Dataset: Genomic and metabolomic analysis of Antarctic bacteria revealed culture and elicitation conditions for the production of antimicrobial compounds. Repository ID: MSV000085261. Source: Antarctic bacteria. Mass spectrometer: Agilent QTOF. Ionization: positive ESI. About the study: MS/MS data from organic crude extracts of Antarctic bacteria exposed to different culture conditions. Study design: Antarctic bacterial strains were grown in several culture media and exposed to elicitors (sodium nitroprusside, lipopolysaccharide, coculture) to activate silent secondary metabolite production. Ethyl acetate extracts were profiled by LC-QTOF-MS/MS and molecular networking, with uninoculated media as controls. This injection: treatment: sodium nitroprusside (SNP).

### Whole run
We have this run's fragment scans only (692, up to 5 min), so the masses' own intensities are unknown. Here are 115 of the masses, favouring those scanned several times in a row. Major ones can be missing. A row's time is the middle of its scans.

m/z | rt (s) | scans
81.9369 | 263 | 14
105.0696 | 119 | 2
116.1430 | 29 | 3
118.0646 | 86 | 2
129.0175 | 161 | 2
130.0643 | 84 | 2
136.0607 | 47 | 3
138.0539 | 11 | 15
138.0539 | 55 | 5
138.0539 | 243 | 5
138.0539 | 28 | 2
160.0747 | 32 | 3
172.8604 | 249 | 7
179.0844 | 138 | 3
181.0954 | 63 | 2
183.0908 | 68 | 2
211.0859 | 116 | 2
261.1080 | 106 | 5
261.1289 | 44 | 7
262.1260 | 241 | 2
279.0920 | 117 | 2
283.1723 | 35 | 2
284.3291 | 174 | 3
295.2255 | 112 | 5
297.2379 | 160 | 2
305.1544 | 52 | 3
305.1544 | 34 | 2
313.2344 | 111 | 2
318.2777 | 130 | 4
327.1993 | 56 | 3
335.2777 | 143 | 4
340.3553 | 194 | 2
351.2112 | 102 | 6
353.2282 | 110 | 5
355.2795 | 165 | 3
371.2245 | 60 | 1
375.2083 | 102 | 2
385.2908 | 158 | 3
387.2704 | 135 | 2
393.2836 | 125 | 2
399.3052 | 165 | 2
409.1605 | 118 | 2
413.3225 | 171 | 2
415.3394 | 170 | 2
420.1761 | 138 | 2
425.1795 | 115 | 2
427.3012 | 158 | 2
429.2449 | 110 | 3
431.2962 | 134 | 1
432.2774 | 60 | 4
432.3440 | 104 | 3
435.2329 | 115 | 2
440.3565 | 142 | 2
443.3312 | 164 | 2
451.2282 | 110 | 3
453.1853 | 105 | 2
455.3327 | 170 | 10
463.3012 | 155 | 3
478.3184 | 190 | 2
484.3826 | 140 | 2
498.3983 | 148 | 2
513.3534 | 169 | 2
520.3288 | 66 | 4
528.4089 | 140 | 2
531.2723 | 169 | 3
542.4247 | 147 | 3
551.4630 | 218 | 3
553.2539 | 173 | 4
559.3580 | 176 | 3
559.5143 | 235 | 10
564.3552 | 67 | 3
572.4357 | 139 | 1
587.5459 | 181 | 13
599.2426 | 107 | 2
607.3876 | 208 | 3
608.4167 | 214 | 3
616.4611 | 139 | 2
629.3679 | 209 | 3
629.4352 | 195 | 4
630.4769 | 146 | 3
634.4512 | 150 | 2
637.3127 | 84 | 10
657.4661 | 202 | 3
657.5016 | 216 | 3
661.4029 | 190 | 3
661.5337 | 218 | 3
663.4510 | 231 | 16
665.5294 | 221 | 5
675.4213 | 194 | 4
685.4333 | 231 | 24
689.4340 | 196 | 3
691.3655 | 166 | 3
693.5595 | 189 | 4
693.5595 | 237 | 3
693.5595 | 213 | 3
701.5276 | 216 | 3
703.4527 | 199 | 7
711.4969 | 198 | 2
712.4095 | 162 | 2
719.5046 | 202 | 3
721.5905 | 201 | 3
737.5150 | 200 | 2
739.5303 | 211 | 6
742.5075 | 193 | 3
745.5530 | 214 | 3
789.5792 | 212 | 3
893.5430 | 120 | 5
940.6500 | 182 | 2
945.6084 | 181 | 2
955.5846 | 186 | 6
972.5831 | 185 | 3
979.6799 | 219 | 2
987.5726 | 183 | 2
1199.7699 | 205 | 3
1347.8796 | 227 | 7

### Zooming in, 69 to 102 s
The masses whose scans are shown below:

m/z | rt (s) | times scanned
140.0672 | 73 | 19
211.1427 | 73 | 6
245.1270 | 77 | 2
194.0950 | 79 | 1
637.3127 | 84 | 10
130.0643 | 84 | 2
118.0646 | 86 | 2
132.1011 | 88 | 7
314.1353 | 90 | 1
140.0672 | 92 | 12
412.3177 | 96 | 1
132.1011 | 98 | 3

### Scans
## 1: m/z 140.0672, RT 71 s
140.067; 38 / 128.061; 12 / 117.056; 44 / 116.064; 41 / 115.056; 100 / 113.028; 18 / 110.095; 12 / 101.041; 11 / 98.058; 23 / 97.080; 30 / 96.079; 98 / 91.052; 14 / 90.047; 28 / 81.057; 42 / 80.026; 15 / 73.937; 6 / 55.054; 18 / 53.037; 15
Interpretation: Tentative composition C5H11NNaO2+. A better scan would help confirm this. Much of the strong signal is not assigned to this ion.

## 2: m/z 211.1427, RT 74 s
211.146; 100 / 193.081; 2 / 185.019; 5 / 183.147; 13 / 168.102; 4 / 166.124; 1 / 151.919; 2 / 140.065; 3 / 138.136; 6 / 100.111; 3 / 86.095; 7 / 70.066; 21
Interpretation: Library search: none. Tentative formulas, best first: C11H19N2O2+ 0.61. Under C11H19N2O2+: fragments: 183.147 C10H19N2O+, 168.102 C9H14NO2+, 100.111 C6H14N+, 86.095 C5H12N+, 70.066 C4H8N+. Mass differences fit CO to 183.147.

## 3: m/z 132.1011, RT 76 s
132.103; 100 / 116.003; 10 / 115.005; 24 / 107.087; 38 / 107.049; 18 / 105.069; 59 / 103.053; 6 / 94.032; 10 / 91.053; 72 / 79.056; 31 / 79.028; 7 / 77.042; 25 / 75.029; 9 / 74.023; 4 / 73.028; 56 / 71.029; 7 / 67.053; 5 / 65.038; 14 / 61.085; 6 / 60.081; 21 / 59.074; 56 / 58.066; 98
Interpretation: C6H14NO2+; most likely C6H14NO2 as [M]+. No structure assigned.
Annotated peaks: m/z 58.066 C3H8N+ (loss of C3H6O2); m/z 60.081 C3H10N+ (loss of C3H4O2); m/z 65.038 C5H5+; m/z 67.053 C5H7+; m/z 73.028 C3H5O2+ (loss of C3H9N); m/z 74.023 C2H4NO2+ (loss of C4H10); m/z 79.056 C6H7+ (loss of 2 H2O + NH3); m/z 132.103 C6H14NO2+ (precursor)
Ranked candidates: 0.11 (2-hydroxy-3-oxopropyl)-trimethylazanium, C[N+](C)(C)CC(O)C=O as [M]+; 0.08 Beta-alanine betaine, C[N+](C)(C)CCC(=O)[O-] as [M+H]+; 0.81 something else

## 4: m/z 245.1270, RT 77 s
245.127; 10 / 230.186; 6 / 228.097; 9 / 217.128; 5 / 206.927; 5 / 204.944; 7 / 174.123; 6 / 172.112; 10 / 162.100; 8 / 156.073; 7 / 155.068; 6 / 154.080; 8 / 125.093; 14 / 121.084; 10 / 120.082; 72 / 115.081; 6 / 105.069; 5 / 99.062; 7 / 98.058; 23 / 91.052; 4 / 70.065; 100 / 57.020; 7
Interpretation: C14H17N2O2+; most likely C14H16N2O2 as [M+H]+. No structure assigned.
Annotated peaks: m/z 70.065 C4H8N+; m/z 98.058 C5H8NO+; m/z 105.069 C8H9+; m/z 120.082 C8H10N+; m/z 172.112 C12H14N+ (loss of C2H3NO2); m/z 245.127 C14H17N2O2+ (precursor)
Ranked candidates: 0.26 cyclo(L-Phe-D-Pro), O=C1NC(Cc2ccccc2)C(=O)N2CCCC12 as [M+H]+; 0.05 Prolylyphenylalanine, O=C(O)C(Cc1ccccc1)NC(=O)C1CCCN1 as [M+H-H2O]+; 0.69 something else

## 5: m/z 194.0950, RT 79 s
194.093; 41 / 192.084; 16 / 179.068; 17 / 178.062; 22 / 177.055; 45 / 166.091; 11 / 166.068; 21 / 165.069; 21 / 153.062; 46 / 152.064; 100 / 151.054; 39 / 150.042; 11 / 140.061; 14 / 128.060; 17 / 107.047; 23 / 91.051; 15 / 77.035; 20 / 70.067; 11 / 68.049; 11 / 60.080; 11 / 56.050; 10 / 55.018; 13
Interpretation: Ion formula C14H12N+; adduct and structure open. Much of the strong signal is not assigned to this ion.

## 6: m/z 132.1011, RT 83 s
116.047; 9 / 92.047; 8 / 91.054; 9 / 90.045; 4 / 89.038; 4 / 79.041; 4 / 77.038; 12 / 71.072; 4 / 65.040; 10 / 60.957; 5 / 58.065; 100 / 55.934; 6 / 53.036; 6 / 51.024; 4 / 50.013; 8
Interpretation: Ion formula C6H14NO2+; adduct and structure open. A better scan would help confirm this.
Annotated peaks: m/z 51.024 C4H3+; m/z 58.065 C3H8N+ (loss of C3H6O2); m/z 65.040 C5H5+

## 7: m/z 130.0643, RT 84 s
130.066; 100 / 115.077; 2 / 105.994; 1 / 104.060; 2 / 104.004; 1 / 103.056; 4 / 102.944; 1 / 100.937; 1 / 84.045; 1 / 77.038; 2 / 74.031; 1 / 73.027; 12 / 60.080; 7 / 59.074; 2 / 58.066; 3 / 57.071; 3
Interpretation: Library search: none. No formula scored well. Fragments with one fitting formula: 57.071 C4H9+.

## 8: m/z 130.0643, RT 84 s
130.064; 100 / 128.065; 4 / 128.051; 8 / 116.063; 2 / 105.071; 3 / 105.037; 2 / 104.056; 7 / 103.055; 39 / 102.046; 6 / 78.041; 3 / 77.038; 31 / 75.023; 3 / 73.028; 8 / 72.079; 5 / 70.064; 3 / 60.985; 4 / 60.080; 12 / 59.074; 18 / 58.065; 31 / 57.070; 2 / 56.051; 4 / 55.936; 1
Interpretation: Ion formula C9H8N+; adduct and structure open.

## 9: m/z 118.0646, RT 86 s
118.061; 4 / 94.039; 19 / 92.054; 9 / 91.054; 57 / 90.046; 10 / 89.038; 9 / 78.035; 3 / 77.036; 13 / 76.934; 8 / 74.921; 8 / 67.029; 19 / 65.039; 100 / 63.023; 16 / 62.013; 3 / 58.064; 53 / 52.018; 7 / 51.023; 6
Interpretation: Ion formula C8H8N+; adduct and structure open. Likely class: Indoles and derivatives.
Annotated peaks: m/z 51.023 C4H3+ (loss of C4H5N); m/z 52.018 C3H2N+ (loss of C5H6); m/z 63.023 C5H3+ (loss of C3H5N); m/z 65.039 C5H5+ (loss of C3H3N); m/z 89.038 C7H5+ (loss of CH3N); m/z 91.054 C7H7+ (loss of HCN)

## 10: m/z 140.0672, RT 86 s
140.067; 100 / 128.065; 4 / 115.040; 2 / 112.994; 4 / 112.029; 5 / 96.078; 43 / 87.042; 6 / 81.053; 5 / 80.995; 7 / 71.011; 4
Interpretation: Tentative composition C5H11NNaO2+.
Annotated peaks: m/z 71.011 CH4NaO2+ (loss of C4H7N); m/z 80.995 C2H2NaO2+ (loss of C3H9N); m/z 96.078 C4H11NNa+ (loss of CO2); m/z 140.067 C5H11NNaO2+ (precursor)

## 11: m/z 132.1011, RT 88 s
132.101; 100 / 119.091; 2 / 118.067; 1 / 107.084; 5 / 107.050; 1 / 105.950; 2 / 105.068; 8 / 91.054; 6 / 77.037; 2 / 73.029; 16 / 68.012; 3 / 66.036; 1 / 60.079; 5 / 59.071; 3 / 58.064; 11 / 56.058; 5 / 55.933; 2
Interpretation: Ion formula C6H14NO2+; adduct and structure open. A better scan would help confirm this.

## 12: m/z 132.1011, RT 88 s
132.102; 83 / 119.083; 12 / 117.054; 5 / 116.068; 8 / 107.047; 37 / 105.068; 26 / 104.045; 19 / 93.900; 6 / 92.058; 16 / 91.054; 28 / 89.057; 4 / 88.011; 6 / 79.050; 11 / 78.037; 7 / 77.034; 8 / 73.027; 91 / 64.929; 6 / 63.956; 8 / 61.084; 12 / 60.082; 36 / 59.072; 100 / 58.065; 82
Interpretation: Ion formula C6H14NO2+; adduct and structure open. A better scan would help confirm this.
Annotated peaks: m/z 58.065 C3H8N+ (loss of C3H6O2); m/z 60.082 C3H10N+ (loss of C3H4O2); m/z 73.027 C3H5O2+ (loss of C3H9N); m/z 132.102 C6H14NO2+ (precursor)
Ranked candidates: 0.08 (2-hydroxy-3-oxopropyl)-trimethylazanium, C[N+](C)(C)CC(O)C=O as [M]+; 0.07 Beta-alanine betaine, C[N+](C)(C)CCC(=O)[O-] as [M+H]+; 0.85 something else

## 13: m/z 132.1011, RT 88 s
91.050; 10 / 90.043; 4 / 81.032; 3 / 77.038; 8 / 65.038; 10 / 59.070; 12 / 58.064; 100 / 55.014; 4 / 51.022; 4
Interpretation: Ion formula C6H14NO2+; adduct and structure open. A better scan would help confirm this.
Annotated peaks: m/z 58.064 C3H8N+ (loss of C3H6O2); m/z 65.038 C5H5+
Ranked candidates: 0.30 Alanine betaine, CC(C(=O)[O-])[N+](C)(C)C as [M+H]+; 0.06 (2-methoxy-2-oxoethyl)-trimethylazanium, COC(=O)C[N+](C)(C)C as [M]+; 0.04 Beta-alanine betaine, C[N+](C)(C)CCC(=O)[O-] as [M+H]+; 0.03 (3-hydroxy-2-oxopropyl)-trimethylazanium, C[N+](C)(C)CC(=O)CO as [M]+; 0.57 something else

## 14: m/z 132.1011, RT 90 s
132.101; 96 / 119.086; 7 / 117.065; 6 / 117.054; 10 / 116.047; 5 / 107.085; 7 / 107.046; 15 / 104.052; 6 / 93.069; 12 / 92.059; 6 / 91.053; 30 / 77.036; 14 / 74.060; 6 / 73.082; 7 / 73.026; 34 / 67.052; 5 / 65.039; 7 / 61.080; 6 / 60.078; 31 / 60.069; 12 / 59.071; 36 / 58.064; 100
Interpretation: Ion formula C6H14NO2+; adduct and structure open. A better scan would help confirm this.

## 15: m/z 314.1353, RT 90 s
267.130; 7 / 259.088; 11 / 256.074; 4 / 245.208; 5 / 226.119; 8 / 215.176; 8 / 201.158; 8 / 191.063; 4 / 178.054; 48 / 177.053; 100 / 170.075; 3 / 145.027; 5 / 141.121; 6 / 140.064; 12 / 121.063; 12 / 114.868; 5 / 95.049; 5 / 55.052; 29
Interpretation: Tentative composition C18H20NO4+.
Annotated peaks: m/z 95.049 C6H7O+; m/z 121.063 C8H9O+; m/z 145.027 C9H5O2+; m/z 177.053 C10H9O3+

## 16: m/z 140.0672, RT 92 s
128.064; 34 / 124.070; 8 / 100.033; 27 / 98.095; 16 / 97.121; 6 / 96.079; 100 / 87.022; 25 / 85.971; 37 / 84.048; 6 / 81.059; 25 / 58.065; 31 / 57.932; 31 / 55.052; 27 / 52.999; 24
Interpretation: Ion formula C5H11NNaO2+; adduct and structure open. A better scan would help confirm this.

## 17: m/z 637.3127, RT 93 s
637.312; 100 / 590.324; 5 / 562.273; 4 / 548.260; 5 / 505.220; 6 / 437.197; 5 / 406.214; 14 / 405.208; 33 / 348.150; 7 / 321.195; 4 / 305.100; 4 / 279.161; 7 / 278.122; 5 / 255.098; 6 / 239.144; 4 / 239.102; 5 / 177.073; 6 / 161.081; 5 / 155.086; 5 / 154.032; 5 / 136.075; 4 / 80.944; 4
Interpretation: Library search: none. No formula scored well. Fragments with one fitting formula: 155.086 C12H11+.

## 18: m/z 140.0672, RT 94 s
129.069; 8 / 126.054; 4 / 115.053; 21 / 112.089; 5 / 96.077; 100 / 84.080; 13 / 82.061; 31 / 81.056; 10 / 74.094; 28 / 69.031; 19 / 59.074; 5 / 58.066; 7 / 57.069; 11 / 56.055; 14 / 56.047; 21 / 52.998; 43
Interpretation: C5H11NNaO2+; most likely C5H11NO2 as [M+Na]+. No structure assigned. A better scan would help confirm this.
Annotated peaks: m/z 57.069 C4H9+ (loss of CH2NNaO2); m/z 58.066 C3H8N+ (loss of C2H3NaO2); m/z 69.031 C2H6NaO+ (loss of C3H5NO); m/z 82.061 C3H9NNa+ (loss of C2H2O2); m/z 96.077 C4H11NNa+ (loss of CO2); m/z 126.054 C4H9NNaO2+ (loss of CH2)

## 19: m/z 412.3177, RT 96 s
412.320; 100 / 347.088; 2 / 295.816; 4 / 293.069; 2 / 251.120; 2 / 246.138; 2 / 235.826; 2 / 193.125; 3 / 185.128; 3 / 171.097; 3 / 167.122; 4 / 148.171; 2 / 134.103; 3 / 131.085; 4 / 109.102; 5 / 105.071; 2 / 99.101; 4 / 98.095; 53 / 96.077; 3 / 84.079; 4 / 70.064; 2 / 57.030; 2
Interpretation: Ion formula C27H42NO2+; adduct and structure open. A better scan would help confirm this.
Annotated peaks: m/z 70.064 C4H8N+; m/z 98.095 C6H12N+; m/z 109.102 C8H13+; m/z 131.085 C10H11+; m/z 412.320 C27H42NO2+ (precursor)

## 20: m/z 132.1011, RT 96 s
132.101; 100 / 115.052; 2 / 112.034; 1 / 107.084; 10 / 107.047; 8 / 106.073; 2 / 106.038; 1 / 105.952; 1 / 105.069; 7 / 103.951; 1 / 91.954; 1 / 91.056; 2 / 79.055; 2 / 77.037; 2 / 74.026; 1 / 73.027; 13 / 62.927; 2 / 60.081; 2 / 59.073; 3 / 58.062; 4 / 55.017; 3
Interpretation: Ion formula C6H14NO2+; adduct and structure open. A better scan would help confirm this.

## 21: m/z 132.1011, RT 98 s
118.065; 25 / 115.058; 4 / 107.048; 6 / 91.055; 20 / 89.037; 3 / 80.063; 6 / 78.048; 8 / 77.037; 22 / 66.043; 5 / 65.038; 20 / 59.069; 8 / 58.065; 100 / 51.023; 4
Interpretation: Ion formula C6H14NO2+; adduct and structure open. A better scan would help confirm this.
Annotated peaks: m/z 58.065 C3H8N+ (loss of C3H6O2); m/z 65.038 C5H5+

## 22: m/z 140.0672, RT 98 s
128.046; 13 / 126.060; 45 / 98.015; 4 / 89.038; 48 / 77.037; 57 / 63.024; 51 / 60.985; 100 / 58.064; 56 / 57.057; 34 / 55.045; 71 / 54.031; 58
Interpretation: Tentative composition C5H11NNaO2+. A better scan would help confirm this.

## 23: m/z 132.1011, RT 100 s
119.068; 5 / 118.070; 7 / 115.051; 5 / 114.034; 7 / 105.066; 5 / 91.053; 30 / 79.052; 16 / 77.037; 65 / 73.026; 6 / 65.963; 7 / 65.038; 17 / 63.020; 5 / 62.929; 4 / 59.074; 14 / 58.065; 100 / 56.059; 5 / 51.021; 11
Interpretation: Ion formula C6H14NO2+; adduct and structure open. A better scan would help confirm this.
Annotated peaks: m/z 51.021 C4H3+; m/z 58.065 C3H8N+ (loss of C3H6O2); m/z 65.038 C5H5+
Ranked candidates: 0.17 (2-hydroxy-3-oxopropyl)-trimethylazanium, C[N+](C)(C)CC(O)C=O as [M]+; 0.13 Beta-alanine betaine, C[N+](C)(C)CCC(=O)[O-] as [M+H]+; 0.70 something else

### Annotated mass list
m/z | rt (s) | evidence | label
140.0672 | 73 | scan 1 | tentatively C5H11NNaO2+ (the spectrum may be mixed)
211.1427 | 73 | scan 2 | unknown
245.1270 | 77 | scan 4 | probably C14H16N2O2 [M+H]+
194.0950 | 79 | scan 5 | probably C14H12N+ (the spectrum may be mixed)
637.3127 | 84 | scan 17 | unknown
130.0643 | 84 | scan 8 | probably C9H8N+
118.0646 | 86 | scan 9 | C8H8N+
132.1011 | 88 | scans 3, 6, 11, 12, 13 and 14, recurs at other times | probably C6H14NO2 [M]+ (perhaps background, or a peak's tail)
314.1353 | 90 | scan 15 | tentatively C18H20NO4+
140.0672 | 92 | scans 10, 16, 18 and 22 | probably C5H11NO2 [M+Na]+
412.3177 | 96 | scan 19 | probably C27H42NO2+
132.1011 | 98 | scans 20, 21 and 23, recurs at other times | probably C6H14NO2+ (perhaps background, or a peak's tail)